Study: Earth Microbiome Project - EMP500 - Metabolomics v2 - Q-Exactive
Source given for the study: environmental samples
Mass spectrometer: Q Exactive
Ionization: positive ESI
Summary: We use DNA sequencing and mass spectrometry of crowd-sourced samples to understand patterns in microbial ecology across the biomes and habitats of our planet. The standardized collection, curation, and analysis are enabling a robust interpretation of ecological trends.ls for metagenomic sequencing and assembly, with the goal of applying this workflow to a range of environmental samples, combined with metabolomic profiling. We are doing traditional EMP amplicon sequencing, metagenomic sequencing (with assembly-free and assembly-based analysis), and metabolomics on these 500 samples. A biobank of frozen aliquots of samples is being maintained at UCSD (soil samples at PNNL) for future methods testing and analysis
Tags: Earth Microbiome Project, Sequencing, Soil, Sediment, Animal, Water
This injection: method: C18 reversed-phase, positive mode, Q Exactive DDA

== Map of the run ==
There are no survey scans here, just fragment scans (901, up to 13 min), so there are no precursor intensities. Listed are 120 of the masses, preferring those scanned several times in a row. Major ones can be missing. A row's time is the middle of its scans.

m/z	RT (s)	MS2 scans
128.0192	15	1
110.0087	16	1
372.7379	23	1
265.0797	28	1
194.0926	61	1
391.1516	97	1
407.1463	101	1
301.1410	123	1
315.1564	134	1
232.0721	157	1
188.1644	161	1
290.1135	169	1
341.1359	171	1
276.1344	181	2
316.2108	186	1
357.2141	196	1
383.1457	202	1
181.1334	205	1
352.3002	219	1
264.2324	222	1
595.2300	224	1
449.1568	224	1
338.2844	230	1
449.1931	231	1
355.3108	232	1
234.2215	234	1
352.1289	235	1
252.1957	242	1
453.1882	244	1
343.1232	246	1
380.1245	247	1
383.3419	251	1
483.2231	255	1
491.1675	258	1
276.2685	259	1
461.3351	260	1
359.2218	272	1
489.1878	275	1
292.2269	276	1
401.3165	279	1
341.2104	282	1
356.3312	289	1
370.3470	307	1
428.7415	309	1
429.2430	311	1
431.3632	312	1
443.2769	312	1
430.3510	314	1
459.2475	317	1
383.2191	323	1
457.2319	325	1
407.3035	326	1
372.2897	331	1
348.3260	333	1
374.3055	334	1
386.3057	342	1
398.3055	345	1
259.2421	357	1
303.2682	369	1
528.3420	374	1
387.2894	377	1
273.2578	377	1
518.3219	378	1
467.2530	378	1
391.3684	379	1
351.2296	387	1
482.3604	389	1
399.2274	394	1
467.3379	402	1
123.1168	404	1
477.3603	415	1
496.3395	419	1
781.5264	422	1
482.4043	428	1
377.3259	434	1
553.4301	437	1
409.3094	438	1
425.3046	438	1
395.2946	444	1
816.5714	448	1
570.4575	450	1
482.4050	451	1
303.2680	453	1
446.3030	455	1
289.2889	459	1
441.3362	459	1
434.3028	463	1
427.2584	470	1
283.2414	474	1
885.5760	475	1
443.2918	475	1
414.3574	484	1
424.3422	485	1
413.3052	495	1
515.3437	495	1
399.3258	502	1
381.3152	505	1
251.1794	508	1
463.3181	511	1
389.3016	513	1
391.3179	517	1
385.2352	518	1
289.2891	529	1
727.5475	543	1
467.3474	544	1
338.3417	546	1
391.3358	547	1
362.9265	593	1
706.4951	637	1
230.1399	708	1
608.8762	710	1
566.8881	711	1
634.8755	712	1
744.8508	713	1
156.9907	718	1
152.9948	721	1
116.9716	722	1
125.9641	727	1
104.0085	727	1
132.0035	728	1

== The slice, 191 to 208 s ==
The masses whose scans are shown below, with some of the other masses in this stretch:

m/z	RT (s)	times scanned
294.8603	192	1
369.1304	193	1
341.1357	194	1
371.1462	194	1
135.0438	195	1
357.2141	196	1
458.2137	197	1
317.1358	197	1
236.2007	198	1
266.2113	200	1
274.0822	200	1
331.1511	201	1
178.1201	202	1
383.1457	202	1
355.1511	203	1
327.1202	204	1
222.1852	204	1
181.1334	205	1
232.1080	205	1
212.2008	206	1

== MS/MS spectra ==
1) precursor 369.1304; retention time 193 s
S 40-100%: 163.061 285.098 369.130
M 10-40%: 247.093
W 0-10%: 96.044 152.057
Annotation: No confident formula. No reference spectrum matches.

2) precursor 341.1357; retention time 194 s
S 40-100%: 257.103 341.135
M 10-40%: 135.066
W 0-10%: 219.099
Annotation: Likely formula C16H16N6O3 ([M+H]+, ion C16H17N6O3+). Estimated probability 0.74.
Possible structures for C16H16N6O3 [M+H]+ (probability):
  clathridimine, CN1C(=N)NC(=Nc2nc(Cc3ccc4c(c3)OCO4)cn2C)C1=O: 0.14
  Cc1noc(CNc2ncc(Cc3ccc4c(c3)OCO4)c(N)n2)n1 (in silico): 0.05
  something else: 0.81
Annotated peaks:
  135.066 = C6H7N4+
  219.099 = C9H11N6O+
  257.103 = C13H13N4O2+ loss of C3H4N2O
  341.135 = C16H17N6O3+ precursor

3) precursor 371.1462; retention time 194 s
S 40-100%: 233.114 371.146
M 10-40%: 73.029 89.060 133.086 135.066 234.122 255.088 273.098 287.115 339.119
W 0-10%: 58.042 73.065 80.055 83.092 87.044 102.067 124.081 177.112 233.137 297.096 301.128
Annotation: Tentative composition C19H24NaO6+. This ion alone may not settle the call. Estimated probability 0.69.
Annotated peaks:
  73.029 = C3H5O2+
  73.065 = C4H9O+
  87.044 = C4H7O2+
  89.060 = C4H9O2+
  133.086 = C6H13O3+
  177.112 = C8H17O4+
  233.114 = C12H18NaO3+
  339.119 = C18H20NaO5+ loss of CH4O
  371.146 = C19H24NaO6+ precursor

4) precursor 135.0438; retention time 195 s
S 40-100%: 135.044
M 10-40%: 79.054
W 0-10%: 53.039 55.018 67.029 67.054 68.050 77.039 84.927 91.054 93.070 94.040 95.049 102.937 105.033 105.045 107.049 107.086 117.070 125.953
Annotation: The ion is C8H7O2+. Estimated probability 0.93.
Possible structures for C8H8O3 [M+H-H2O]+ (probability):
  Piperonyl alcohol, OCc1ccc2c(c1)OCO2: 0.11
  something else: 0.89
Annotated peaks:
  53.039 = C4H5+ loss of C4H2O2
  55.018 = C3H3O+ loss of C5H4O
  77.039 = C6H5+ loss of C2H2O2
  79.054 = C6H7+ loss of C2O2
  91.054 = C7H7+ loss of CO2
  105.033 = C7H5O+ loss of CH2O
  107.049 = C7H7O+ loss of CO
  135.044 = C8H7O2+ precursor

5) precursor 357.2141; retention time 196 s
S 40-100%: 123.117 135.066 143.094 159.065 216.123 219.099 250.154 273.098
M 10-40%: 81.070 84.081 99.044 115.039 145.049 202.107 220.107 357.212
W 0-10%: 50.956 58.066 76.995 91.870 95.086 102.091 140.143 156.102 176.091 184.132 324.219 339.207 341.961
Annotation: Low-mass fragments fit 156.102 C8H14NO2+, 145.049 C6H9O4+, 135.066 C6H7N4+, 123.117 C9H15+, 115.039 C5H7O3+, 102.091 C5H12NO+, 99.044 C5H7O2+, 84.081 C5H10N+, 81.070 C6H9+. No confident formula. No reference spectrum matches.

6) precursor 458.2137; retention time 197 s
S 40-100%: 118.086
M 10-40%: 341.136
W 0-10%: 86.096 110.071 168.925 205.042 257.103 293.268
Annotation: Low-mass fragments fit 118.086 C5H12NO2+, 110.071 C5H8N3+, 86.096 C5H12N+. No confident formula. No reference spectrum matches.

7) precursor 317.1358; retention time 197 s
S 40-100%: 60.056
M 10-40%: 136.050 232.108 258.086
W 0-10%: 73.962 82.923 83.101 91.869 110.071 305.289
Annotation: Tentative composition C16H22NaO5+. This ion alone may not settle the call. Estimated probability 0.70.
Annotated peaks:
  232.108 = C12H17NaO3+•
  258.086 = C13H15NaO4+•

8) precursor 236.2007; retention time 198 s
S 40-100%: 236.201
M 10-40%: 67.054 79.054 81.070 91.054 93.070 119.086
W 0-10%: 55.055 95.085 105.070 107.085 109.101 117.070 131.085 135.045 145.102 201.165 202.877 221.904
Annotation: The ion is C15H26NO+. Estimated probability 0.99.
Annotated peaks:
  55.055 = C4H7+
  67.054 = C5H7+
  79.054 = C6H7+
  81.070 = C6H9+
  91.054 = C7H7+
  93.070 = C7H9+
  95.085 = C7H11+
  105.070 = C8H9+
  107.085 = C8H11+
  109.101 = C8H13+
  117.070 = C9H9+
  119.086 = C9H11+
  201.165 = C15H21+ loss of H2O + NH3
  236.201 = C15H26NO+ precursor

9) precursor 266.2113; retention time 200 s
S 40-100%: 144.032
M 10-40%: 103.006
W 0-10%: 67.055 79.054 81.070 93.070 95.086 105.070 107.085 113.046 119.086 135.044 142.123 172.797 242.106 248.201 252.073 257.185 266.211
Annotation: The ion is C16H28NO2+. This scan alone may not settle the call. Some main peaks are unassigned, so the spectrum may be mixed.

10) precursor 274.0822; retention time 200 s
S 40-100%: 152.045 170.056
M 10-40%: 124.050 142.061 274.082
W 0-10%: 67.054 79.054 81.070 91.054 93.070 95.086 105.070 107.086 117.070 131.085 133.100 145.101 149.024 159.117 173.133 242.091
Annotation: Likely formula C13H11N3O4 ([M+H]+, ion C13H12N3O4+). Estimated probability 0.97. Class: Benzodioxoles.
Annotated peaks:
  105.070 = C8H9+
  124.050 = C5H6N3O+
  131.085 = C10H11+
  142.061 = C5H8N3O2+
  152.045 = C6H6N3O2+
  170.056 = C6H8N3O3+
  274.082 = C13H12N3O4+ precursor

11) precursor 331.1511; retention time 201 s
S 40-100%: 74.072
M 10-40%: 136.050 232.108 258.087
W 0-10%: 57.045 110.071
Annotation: Likely formula C15H18N6O3 ([M+H]+, ion C15H19N6O3+). Estimated probability 0.88. Class: Benzodioxoles.
Possible structures for C15H18N6O3 [M+H]+ (probability):
  CNC(N)=NC(=O)Nc1nc(Cc2ccc3c(c2)OCO3)cn1C: 0.50
  CN(C(=N)N)C(=O)Nc1nc(Cc2ccc3c(c2)OCO3)cn1C (in silico): 0.06
  something else: 0.44
Annotated peaks:
  57.045 = C2H5N2+
  110.071 = C5H8N3+
  136.050 = C6H6N3O+
  232.108 = C12H14N3O2+ loss of C3H5N3O
  258.087 = C13H12N3O3+ loss of C2H7N3

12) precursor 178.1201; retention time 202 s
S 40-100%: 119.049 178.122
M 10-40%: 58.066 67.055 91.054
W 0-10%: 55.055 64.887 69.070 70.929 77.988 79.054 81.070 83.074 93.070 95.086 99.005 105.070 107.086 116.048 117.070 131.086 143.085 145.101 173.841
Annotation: Low-mass fragments fit 95.086 C7H11+, 81.070 C6H9+, 69.070 C5H9+, 67.055 C5H7+, 58.066 C3H8N+, 55.055 C4H7+. No confident formula. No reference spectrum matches.

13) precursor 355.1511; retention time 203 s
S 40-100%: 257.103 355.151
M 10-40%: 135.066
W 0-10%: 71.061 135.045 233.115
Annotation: Tentative composition C19H24NaO5+. This ion alone may not settle the call.

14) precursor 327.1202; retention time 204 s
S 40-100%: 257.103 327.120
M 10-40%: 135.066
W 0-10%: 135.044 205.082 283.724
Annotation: The ion is C17H20NaO5+. This ion alone may not settle the call.

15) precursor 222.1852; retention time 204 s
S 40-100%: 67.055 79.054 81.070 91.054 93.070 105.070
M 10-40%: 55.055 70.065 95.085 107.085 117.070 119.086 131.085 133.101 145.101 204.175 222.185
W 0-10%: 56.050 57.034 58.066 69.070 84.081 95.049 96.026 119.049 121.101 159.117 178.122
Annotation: The ion is C14H24NO+. Estimated probability 0.99.
Annotated peaks:
  55.055 = C4H7+
  57.034 = C3H5O+
  58.066 = C3H8N+
  67.055 = C5H7+
  69.070 = C5H9+
  70.065 = C4H8N+
  79.054 = C6H7+
  81.070 = C6H9+
  84.081 = C5H10N+
  91.054 = C7H7+
  93.070 = C7H9+
  95.049 = C6H7O+
  95.085 = C7H11+
  105.070 = C8H9+
  107.085 = C8H11+
  117.070 = C9H9+
  119.049 = C8H7O+
  119.086 = C9H11+
  133.101 = C10H13+ loss of C4H11NO
  145.101 = C11H13+
  159.117 = C12H15+
  178.122 = C11H16NO+ loss of C3H8
  204.175 = C14H22N+ loss of H2O
  222.185 = C14H24NO+ precursor

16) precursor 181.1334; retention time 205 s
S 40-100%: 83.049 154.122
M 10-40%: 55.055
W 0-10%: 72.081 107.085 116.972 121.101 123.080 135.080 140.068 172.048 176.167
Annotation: The ion is C10H17N2O+. Estimated probability 1.00.
Annotated peaks:
  55.055 = C4H7+
  72.081 = C4H10N+
  83.049 = C5H7O+ loss of C5H10N2
  123.080 = C8H11O+ loss of C2H6N2
  154.122 = C9H16NO+ loss of HCN

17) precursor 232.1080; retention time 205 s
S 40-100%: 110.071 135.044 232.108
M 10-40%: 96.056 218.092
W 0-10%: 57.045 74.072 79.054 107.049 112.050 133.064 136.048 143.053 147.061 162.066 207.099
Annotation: The ion is C12H14N3O2+. Estimated probability 0.99.
Annotated peaks:
  96.056 = C4H6N3+
  110.071 = C5H8N3+
  135.044 = C8H7O2+ loss of C4H7N3
  218.092 = C11H12N3O2+ loss of CH2
  232.108 = C12H14N3O2+ precursor

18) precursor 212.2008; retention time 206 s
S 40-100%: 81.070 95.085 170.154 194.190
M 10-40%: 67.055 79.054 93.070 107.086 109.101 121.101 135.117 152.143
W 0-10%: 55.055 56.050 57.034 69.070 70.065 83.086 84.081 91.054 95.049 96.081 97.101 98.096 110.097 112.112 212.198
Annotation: The ion is C13H26NO+. Estimated probability 1.00.
Annotated peaks:
  55.055 = C4H7+
  56.050 = C3H6N+
  67.055 = C5H7+
  69.070 = C5H9+
  70.065 = C4H8N+
  79.054 = C6H7+
  81.070 = C6H9+
  83.086 = C6H11+
  84.081 = C5H10N+
  93.070 = C7H9+
  95.085 = C7H11+
  98.096 = C6H12N+
  107.086 = C8H11+
  109.101 = C8H13+
  135.117 = C10H15+
  152.143 = C10H18N+ loss of C3H8O
  170.154 = C10H20NO+ loss of C3H6
  194.190 = C13H24N+ loss of H2O

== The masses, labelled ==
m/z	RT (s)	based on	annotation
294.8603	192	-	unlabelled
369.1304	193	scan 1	unlabelled
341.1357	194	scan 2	probably C16H16N6O3 [M+H]+
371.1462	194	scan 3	tentatively C19H24NaO6+
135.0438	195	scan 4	C8H7O2+
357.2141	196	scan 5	unlabelled
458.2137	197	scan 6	unlabelled
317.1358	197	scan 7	tentatively C16H22NaO5+
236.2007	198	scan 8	C15H26NO+
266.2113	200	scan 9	probably C16H28NO2+ (the spectrum may be mixed)
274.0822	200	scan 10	probably C13H11N3O4 [M+H]+
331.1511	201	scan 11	probably C15H18N6O3 [M+H]+
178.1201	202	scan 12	unlabelled
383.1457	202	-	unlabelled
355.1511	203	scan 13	tentatively C19H24NaO5+
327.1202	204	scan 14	probably C17H20NaO5+
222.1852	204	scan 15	C14H24NO+
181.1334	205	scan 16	C10H17N2O+
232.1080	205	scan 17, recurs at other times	C12H14N3O2+ (perhaps background, or a peak's tail)
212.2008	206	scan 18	C13H26NO+